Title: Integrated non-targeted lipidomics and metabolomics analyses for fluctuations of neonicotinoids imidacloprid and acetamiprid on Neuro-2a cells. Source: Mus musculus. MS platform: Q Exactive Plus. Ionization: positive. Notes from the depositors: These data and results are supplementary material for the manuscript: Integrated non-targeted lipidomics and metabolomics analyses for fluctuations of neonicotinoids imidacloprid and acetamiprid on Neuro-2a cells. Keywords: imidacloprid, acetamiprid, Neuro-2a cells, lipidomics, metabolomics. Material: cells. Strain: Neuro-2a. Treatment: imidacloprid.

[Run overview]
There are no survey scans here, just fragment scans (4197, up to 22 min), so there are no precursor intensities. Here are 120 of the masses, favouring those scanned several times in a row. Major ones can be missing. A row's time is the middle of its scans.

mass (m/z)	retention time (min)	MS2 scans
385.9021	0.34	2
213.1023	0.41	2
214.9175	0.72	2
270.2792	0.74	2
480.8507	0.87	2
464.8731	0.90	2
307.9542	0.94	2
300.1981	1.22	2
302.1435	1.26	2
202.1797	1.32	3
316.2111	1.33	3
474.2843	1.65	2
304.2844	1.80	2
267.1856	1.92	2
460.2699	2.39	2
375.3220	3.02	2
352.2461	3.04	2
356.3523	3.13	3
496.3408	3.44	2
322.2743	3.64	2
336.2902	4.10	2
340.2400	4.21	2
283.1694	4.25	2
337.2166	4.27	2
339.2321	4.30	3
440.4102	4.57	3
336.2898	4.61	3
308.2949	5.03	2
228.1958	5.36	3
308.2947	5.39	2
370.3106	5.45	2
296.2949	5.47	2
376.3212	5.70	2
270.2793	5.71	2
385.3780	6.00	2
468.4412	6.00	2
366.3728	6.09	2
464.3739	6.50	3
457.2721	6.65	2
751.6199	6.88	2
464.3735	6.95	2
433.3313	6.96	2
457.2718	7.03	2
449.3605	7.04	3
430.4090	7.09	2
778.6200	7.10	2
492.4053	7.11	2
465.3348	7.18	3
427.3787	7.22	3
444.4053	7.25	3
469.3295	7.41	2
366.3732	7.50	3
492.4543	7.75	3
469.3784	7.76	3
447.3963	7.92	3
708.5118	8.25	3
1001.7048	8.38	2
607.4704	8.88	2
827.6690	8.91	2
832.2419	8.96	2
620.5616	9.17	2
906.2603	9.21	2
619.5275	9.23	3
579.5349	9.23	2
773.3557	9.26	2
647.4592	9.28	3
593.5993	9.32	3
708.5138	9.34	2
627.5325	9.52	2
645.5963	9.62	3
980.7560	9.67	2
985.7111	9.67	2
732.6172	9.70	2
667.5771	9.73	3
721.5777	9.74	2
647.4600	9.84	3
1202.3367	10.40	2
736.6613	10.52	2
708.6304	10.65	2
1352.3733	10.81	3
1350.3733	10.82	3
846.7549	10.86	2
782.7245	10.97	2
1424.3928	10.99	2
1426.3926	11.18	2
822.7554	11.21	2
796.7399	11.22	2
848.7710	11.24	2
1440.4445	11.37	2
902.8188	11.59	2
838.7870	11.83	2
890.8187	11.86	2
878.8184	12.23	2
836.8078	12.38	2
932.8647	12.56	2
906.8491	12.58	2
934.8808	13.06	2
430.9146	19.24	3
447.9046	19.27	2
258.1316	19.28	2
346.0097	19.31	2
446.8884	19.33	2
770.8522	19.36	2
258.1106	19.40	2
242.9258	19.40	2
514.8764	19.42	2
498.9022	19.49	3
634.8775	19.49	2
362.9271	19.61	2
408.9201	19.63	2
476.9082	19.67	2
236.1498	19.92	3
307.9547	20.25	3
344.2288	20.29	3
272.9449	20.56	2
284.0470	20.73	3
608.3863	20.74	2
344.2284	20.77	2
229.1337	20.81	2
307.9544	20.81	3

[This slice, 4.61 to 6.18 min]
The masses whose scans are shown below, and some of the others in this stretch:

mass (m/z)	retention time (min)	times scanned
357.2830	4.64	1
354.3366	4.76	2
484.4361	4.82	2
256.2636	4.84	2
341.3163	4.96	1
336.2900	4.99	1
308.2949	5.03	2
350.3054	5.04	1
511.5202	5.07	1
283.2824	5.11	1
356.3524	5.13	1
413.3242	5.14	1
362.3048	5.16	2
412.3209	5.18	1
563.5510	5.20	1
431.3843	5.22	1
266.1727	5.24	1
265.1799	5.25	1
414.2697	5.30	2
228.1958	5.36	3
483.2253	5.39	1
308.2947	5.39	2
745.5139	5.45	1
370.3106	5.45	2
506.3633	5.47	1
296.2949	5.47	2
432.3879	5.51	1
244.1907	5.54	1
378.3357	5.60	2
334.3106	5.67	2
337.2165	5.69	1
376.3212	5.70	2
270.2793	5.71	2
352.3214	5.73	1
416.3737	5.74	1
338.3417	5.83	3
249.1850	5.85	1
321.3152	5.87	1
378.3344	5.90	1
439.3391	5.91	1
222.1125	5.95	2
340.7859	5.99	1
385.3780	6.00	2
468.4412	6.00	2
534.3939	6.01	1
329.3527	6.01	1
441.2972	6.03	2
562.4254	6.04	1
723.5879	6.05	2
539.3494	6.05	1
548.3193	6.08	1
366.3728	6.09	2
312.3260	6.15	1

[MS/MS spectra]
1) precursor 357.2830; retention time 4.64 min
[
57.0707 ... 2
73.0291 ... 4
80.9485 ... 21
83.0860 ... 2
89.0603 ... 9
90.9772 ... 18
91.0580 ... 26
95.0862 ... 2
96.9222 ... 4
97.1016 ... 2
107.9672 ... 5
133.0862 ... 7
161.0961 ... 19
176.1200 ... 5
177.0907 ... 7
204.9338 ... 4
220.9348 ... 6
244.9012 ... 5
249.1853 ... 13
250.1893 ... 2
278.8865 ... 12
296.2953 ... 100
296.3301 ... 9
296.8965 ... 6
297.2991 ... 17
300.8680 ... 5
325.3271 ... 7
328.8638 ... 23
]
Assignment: Fragments with one fitting formula: 133.0862 C6H13O3+, 89.0603 C4H9O2+. No formula scored well. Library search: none.

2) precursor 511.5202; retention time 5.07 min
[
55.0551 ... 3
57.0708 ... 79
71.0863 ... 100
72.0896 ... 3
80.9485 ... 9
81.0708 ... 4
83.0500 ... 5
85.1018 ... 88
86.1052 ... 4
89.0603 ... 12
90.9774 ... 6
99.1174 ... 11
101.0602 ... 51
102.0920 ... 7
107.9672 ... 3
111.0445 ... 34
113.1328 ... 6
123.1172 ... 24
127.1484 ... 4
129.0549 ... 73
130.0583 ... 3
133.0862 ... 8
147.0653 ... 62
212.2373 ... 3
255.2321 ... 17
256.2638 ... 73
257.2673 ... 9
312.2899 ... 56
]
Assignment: Tentative composition C32H67N2O2+. (p = 0.70).
Assigned peaks: 312.2899 C19H38NO2+; 256.2638 C16H34NO+; 255.2321 C16H31O2+; 113.1328 C8H17+; 111.0445 C6H7O2+; 102.0920 C5H12NO+; 101.0602 C5H9O2+; 99.1174 C7H15+; 85.1018 C6H13+; 83.0500 C5H7O+; 81.0708 C6H9+; 71.0863 C5H11+; 57.0708 C4H9+

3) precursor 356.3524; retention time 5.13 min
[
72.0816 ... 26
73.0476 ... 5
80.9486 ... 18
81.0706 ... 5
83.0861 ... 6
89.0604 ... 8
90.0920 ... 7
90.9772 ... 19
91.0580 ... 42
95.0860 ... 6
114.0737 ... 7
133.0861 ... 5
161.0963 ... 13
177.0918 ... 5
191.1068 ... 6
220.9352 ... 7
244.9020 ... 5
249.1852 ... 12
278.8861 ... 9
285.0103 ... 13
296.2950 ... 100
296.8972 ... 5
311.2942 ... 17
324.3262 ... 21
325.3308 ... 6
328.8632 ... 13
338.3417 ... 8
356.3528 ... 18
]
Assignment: The ion is C22H46NO2+.

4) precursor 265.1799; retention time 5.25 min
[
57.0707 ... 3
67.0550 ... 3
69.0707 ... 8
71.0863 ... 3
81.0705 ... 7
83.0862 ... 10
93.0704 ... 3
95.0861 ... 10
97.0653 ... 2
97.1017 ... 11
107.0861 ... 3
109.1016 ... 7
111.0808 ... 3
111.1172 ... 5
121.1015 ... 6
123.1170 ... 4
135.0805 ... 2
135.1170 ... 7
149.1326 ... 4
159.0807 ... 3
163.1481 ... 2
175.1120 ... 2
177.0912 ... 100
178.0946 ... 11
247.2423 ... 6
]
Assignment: C16H25O3+; most likely C16H24O3 as [M+H]+. No structure assigned. (p = 0.85).
Assigned peaks: 177.0912 C11H13O2+; 149.1326 C11H17+; 135.1170 C10H15+; 121.1015 C9H13+; 111.1172 C8H15+; 109.1016 C8H13+; 97.1017 C7H13+; 95.0861 C7H11+; 83.0862 C6H11+; 81.0705 C6H9+; 69.0707 C5H9+

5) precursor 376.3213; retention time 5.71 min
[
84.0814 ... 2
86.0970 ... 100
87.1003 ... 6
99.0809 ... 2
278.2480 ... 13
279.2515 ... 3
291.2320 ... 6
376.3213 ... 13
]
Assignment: C24H42NO2+; most likely C24H41NO2 as [M+H]+. No structure assigned. (p = 0.85).
Assigned peaks: 376.3213 C24H42NO2+ (precursor); 291.2320 C19H31O2+; 278.2480 C18H32NO+; 86.0970 C5H12N+

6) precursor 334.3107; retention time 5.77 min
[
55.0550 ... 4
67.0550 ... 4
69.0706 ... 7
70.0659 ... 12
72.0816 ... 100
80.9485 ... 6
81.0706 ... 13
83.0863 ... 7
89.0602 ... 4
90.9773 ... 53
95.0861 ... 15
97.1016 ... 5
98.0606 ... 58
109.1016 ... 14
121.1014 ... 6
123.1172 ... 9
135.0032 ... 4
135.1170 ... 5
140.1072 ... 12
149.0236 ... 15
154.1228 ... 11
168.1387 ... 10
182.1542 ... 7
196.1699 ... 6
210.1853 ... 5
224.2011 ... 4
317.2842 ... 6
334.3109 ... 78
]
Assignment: The ion is C22H40NO+. (p = 0.96). Likely class: Pyrrolidines.
Assigned peaks: 334.3109 C22H40NO+ (precursor); 317.2842 C22H37O+; 224.2011 C14H26NO+; 210.1853 C13H24NO+; 196.1699 C12H22NO+; 182.1542 C11H20NO+; 168.1387 C10H18NO+; 154.1228 C9H16NO+; 140.1072 C8H14NO+; 135.1170 C10H15+; 121.1014 C9H13+; 109.1016 C8H13+; 98.0606 C5H8NO+; 97.1016 C7H13+; 95.0861 C7H11+; 83.0863 C6H11+; 81.0706 C6H9+; 72.0816 C4H10N+; 70.0659 C4H8N+; 69.0706 C5H9+; 67.0550 C5H7+; 55.0550 C4H7+

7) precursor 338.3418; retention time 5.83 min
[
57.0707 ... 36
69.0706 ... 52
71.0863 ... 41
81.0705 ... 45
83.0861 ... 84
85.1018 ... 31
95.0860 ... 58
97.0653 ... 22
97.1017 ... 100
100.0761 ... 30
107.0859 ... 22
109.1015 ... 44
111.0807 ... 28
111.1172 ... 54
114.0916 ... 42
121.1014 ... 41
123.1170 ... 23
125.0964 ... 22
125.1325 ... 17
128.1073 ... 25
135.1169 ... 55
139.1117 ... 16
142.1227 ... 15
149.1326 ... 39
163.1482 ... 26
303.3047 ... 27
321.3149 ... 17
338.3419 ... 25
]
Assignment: C22H43NO, seen as [M+H]+: FA 22:1 amide. Class: fatty acid amide.
Assigned peaks: 338.3419 C22H44NO+ (precursor); 303.3047 C22H39+; 163.1482 C12H19+; 149.1326 C11H17+; 142.1227 C8H16NO+; 139.1117 C9H15O+; 135.1169 C10H15+; 128.1073 C7H14NO+; 125.1325 C9H17+; 125.0964 C8H13O+; 121.1014 C9H13+; 114.0916 C6H12NO+; 111.1172 C8H15+; 111.0807 C7H11O+; 109.1015 C8H13+; 107.0859 C8H11+; 100.0761 C5H10NO+; 97.1017 C7H13+; 97.0653 C6H9O+; 95.0860 C7H11+; 85.1018 C6H13+; 83.0861 C6H11+; 81.0705 C6H9+; 71.0863 C5H11+; 69.0706 C5H9+; 57.0707 C4H9+

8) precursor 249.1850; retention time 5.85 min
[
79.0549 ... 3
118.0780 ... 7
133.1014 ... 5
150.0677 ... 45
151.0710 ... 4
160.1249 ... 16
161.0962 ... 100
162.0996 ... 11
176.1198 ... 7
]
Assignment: The ion is C16H25O2+. (p = 0.96).
Assigned peaks: 161.0962 C11H13O+; 160.1249 C12H16+•; 150.0677 C9H10O2+•; 133.1014 C10H13+

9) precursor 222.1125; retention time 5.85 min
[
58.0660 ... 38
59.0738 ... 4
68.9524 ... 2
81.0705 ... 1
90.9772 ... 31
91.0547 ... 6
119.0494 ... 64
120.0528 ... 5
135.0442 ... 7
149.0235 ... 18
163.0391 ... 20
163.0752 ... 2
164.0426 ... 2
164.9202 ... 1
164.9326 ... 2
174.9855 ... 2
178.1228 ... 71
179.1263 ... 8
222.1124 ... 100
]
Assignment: The ion is C12H16NO3+. (p = 1.00).
Possible structures for C12H16NO3 [M]+ (probability): C[N+](C)(C)CC(=O)c1ccc(C(=O)O)cc1 (in silico), p=9%; C[N+](C)(C)C(C(=O)O)C(=O)c1ccccc1 (in silico), p=7%; none of these, p=84%
Assigned peaks: 222.1124 C12H16NO3+ (precursor); 178.1228 C11H16NO+; 163.0391 C9H7O3+; 149.0235 C8H5O3+; 135.0442 C8H7O2+; 119.0494 C8H7O+; 91.0547 C7H7+; 58.0660 C3H8N+

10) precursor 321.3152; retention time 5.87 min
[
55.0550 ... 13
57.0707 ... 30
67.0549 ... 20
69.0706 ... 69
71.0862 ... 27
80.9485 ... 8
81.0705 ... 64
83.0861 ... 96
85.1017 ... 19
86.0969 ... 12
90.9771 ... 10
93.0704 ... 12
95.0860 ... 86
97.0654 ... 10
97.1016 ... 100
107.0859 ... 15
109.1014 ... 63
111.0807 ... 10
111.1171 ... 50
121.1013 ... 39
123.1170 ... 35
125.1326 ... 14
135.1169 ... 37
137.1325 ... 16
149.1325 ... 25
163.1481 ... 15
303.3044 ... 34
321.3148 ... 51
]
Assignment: Precursor ion composition C22H41O+; no structure assigned.
Assigned peaks: 321.3148 C22H41O+ (precursor); 163.1481 C12H19+; 149.1325 C11H17+; 137.1325 C10H17+; 135.1169 C10H15+; 125.1326 C9H17+; 121.1013 C9H13+; 111.1171 C8H15+; 111.0807 C7H11O+; 109.1014 C8H13+; 107.0859 C8H11+; 97.1016 C7H13+; 97.0654 C6H9O+; 95.0860 C7H11+; 93.0704 C7H9+; 85.1017 C6H13+; 83.0861 C6H11+; 81.0705 C6H9+; 71.0862 C5H11+; 69.0706 C5H9+; 67.0549 C5H7+; 57.0707 C4H9+; 55.0550 C4H7+

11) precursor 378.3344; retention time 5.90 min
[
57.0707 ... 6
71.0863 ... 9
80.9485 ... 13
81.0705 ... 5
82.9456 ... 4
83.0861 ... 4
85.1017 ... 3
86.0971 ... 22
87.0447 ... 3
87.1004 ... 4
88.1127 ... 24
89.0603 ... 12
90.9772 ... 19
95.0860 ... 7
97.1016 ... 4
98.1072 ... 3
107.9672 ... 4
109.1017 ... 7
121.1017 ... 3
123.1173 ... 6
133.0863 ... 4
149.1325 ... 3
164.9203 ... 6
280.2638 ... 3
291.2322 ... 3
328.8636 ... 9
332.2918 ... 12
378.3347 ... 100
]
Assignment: The ion is C22H45NNaO2+. Another ion of the same compound would help confirm this. (p = 0.94).
Assigned peaks: 378.3347 C22H45NNaO2+ (precursor); 280.2638 C18H34NO+; 149.1325 C11H17+; 121.1017 C9H13+; 109.1017 C8H13+; 97.1016 C7H13+; 95.0860 C7H11+; 88.1127 C5H14N+; 87.0447 C4H7O2+; 86.0971 C5H12N+; 85.1017 C6H13+; 83.0861 C6H11+; 81.0705 C6H9+; 71.0863 C5H11+; 57.0707 C4H9+

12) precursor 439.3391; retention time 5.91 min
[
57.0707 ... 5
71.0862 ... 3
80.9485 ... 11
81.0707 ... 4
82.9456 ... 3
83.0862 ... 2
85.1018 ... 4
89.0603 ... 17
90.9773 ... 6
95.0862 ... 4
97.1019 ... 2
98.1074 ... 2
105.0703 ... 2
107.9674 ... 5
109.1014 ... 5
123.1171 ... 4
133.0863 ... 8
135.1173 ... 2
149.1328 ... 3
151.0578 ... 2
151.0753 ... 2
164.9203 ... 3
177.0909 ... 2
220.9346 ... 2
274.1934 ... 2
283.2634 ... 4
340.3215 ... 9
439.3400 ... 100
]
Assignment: Fragments with one fitting formula: 149.1328 C11H17+, 135.1173 C10H15+, 133.0863 C6H13O3+, 109.1014 C8H13+, 105.0703 C8H9+, 97.1019 C7H13+, 95.0862 C7H11+, 89.0603 C4H9O2+, 85.1018 C6H13+, 83.0862 C6H11+, 81.0707 C6H9+, 71.0862 C5H11+, 57.0707 C4H9+. Possible markers: 133.0863 (polyethylene glycol unit), 89.0603 (polyethylene glycol unit). No formula scored well. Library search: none.

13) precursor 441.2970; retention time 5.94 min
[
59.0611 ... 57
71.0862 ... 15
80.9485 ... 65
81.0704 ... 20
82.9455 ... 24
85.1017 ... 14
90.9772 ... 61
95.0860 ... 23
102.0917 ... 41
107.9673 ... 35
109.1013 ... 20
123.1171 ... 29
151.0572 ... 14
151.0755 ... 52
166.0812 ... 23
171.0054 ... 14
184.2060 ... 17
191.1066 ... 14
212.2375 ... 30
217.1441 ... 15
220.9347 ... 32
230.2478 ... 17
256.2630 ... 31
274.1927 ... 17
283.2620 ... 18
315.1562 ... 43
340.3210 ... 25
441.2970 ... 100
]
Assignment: Tentative composition C26H42NaO4+.

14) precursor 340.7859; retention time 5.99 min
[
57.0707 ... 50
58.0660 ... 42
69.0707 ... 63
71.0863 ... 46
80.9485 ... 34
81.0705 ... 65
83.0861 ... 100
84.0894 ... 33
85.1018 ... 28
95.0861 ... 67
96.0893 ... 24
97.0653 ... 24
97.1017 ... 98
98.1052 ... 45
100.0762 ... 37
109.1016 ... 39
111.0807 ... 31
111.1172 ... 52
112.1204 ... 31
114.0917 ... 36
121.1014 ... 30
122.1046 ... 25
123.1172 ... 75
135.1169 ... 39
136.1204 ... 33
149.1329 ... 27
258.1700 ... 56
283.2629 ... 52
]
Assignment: Fragments with one fitting formula: 135.1169 C10H15+, 121.1014 C9H13+, 114.0917 C6H12NO+, 111.1172 C8H15+, 111.0807 C7H11O+, 109.1016 C8H13+, 100.0762 C5H10NO+, 97.1017 C7H13+, 97.0653 C6H9O+, 95.0861 C7H11+, 85.1018 C6H13+, 83.0861 C6H11+, 81.0705 C6H9+, 71.0863 C5H11+, 69.0707 C5H9+, 58.0660 C3H8N+, 57.0707 C4H9+. No formula scored well. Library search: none.

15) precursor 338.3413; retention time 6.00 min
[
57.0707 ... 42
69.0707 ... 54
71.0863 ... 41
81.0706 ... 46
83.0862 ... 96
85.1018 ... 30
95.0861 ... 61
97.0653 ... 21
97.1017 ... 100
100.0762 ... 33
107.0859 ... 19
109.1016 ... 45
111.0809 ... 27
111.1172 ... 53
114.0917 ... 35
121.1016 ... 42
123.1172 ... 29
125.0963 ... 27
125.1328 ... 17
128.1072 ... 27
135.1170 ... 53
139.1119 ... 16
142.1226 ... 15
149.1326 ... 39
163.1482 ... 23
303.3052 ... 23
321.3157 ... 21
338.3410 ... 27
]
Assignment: The ion is C22H44NO+. (p = 1.00). Likely class: Fatty Acyls.
Assigned peaks: 338.3410 C22H44NO+ (precursor); 321.3157 C22H41O+; 303.3052 C22H39+; 163.1482 C12H19+; 149.1326 C11H17+; 142.1226 C8H16NO+; 139.1119 C9H15O+; 135.1170 C10H15+; 128.1072 C7H14NO+; 125.1328 C9H17+; 125.0963 C8H13O+; 121.1016 C9H13+; 114.0917 C6H12NO+; 111.1172 C8H15+; 111.0809 C7H11O+; 109.1016 C8H13+; 107.0859 C8H11+; 100.0762 C5H10NO+; 97.1017 C7H13+; 97.0653 C6H9O+; 95.0861 C7H11+; 85.1018 C6H13+; 83.0862 C6H11+; 81.0706 C6H9+; 71.0863 C5H11+; 69.0707 C5H9+; 57.0707 C4H9+

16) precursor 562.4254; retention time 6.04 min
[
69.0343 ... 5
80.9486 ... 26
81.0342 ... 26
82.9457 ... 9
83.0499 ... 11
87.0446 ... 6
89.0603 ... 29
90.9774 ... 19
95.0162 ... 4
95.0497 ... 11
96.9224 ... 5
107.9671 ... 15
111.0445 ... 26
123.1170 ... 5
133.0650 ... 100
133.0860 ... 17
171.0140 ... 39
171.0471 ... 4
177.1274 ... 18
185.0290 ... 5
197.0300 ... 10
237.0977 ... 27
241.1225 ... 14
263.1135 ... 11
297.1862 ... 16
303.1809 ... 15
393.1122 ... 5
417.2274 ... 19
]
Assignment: Fragments with one fitting formula: 111.0445 C6H7O2+, 95.0497 C6H7O+, 89.0603 C4H9O2+, 87.0446 C4H7O2+, 83.0499 C5H7O+, 81.0342 C5H5O+, 69.0343 C4H5O+. Possible markers: 89.0603 (polyethylene glycol unit). No formula scored well. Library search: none.

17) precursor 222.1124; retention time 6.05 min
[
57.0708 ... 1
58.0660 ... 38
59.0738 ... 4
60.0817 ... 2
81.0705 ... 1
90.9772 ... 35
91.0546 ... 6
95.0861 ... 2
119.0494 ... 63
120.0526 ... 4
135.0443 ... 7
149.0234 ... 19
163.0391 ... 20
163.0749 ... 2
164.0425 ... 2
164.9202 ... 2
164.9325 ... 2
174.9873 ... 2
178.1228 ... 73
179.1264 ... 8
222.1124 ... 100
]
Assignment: The ion is C12H16NO3+. (p = 1.00).
Possible structures for C12H16NO3 [M]+ (probability): C[N+](C)(C)CC(=O)c1ccc(C(=O)O)cc1 (in silico), p=9%; C[N+](C)(C)C(C(=O)O)C(=O)c1ccccc1 (in silico), p=7%; none of these, p=84%
Assigned peaks: 222.1124 C12H16NO3+ (precursor); 178.1228 C11H16NO+; 163.0391 C9H7O3+; 149.0234 C8H5O3+; 135.0443 C8H7O2+; 119.0494 C8H7O+; 91.0546 C7H7+; 58.0660 C3H8N+

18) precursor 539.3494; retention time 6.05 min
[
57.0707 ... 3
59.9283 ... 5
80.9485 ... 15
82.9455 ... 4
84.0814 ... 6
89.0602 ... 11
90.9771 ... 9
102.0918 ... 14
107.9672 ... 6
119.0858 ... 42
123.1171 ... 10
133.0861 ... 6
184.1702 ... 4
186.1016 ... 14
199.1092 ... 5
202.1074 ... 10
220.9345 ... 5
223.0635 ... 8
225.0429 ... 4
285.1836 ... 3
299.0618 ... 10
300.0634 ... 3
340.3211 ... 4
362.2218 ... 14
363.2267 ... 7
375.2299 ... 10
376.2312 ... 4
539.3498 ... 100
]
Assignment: Fragments with one fitting formula: 119.0858 C9H11+, 102.0918 C5H12NO+, 89.0602 C4H9O2+, 84.0814 C5H10N+, 57.0707 C4H9+. Possible markers: 89.0602 (polyethylene glycol unit). No formula scored well. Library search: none.

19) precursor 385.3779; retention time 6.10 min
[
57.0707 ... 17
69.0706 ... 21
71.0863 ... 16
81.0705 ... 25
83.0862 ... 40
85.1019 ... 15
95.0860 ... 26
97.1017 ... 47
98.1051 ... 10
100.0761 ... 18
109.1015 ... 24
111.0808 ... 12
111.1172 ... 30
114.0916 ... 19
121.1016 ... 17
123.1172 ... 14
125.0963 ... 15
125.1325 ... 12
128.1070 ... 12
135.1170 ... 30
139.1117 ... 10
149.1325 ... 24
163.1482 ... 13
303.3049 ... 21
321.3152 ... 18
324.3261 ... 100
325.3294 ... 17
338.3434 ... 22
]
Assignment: Fragments with one fitting formula: 163.1482 C12H19+, 149.1325 C11H17+, 135.1170 C10H15+, 125.1325 C9H17+, 125.0963 C8H13O+, 121.1016 C9H13+, 114.0916 C6H12NO+, 111.1172 C8H15+, 111.0808 C7H11O+, 109.1015 C8H13+, 100.0761 C5H10NO+, 97.1017 C7H13+, 95.0860 C7H11+, 85.1019 C6H13+, 83.0862 C6H11+, 81.0705 C6H9+, 71.0863 C5H11+, 69.0706 C5H9+, 57.0707 C4H9+. Candidate ion formulas, none certain: C23H49N2O2+, score 0.39. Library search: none.

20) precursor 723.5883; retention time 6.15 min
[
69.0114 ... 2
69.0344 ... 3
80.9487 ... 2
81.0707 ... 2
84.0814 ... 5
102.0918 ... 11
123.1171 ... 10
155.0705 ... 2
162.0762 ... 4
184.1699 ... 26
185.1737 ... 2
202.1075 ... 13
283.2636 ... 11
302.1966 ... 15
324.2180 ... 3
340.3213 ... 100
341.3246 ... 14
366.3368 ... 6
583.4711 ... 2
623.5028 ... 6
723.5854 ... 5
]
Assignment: Tentative composition C42H79N2O7+. (p = 0.62).
Assigned peaks: 723.5854 C42H79N2O7+ (precursor); 623.5028 C36H67N2O6+; 366.3368 C23H44NO2+; 340.3213 C21H42NO2+; 302.1966 C15H28NO5+; 283.2636 C18H35O2+; 202.1075 C9H16NO4+; 184.1699 C11H22NO+; 102.0918 C5H12NO+; 84.0814 C5H10N+

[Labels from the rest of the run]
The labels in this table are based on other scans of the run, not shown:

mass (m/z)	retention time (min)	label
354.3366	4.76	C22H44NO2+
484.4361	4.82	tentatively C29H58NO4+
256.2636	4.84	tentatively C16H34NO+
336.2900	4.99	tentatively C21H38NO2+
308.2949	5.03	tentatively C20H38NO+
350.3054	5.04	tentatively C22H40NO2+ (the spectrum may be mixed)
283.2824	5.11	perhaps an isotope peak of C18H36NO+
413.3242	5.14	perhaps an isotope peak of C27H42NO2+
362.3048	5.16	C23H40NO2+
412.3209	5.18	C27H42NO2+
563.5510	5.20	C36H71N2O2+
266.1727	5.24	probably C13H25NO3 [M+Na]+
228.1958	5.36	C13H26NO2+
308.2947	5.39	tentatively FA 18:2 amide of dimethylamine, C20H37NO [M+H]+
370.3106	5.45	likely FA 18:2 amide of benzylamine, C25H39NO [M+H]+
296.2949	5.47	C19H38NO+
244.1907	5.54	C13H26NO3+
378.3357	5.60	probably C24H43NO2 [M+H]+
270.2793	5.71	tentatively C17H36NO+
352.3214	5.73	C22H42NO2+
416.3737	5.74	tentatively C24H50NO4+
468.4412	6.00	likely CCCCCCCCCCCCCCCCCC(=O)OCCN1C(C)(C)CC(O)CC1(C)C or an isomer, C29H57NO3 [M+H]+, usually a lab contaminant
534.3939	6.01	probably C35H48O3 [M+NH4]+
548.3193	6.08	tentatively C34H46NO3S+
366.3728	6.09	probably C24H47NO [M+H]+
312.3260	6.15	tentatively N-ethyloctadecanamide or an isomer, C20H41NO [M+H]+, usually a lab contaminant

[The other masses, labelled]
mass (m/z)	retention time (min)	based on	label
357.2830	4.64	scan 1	unknown
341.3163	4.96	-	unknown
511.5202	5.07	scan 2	tentatively C32H67N2O2+
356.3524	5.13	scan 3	probably C22H46NO2+
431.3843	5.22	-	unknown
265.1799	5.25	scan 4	probably C16H24O3 [M+H]+
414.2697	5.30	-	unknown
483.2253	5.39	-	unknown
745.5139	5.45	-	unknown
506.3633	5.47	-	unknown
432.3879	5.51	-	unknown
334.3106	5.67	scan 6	C22H40NO+
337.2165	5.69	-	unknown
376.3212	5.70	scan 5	probably C24H41NO2 [M+H]+
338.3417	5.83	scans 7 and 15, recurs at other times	putatively FA 22:1 amide, C22H43NO [M+H]+, usually a lab contaminant (perhaps background, or a peak's tail)
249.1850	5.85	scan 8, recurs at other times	C16H25O2+ (perhaps background, or a peak's tail)
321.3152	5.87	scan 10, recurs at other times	C22H41O+ (perhaps background, or a peak's tail)
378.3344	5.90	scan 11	probably C22H45NNaO2+
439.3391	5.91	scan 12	unknown
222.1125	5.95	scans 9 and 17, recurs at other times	C12H16NO3+ (perhaps background, or a peak's tail)
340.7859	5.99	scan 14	unknown
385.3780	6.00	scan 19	unknown
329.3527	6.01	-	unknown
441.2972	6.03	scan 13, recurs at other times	tentatively C26H42NaO4+ (perhaps background, or a peak's tail)
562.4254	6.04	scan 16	unknown
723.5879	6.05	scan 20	tentatively C42H79N2O7+
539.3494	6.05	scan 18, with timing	probably [M+Na]+ of the molecule that gives 534.3939 (C35H48O3)

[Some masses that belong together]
- At 6.01 min, 2 masses probably come from one molecule, C35H48O3: 534.3939 [M+NH4]+ and 539.3494 [M+Na]+.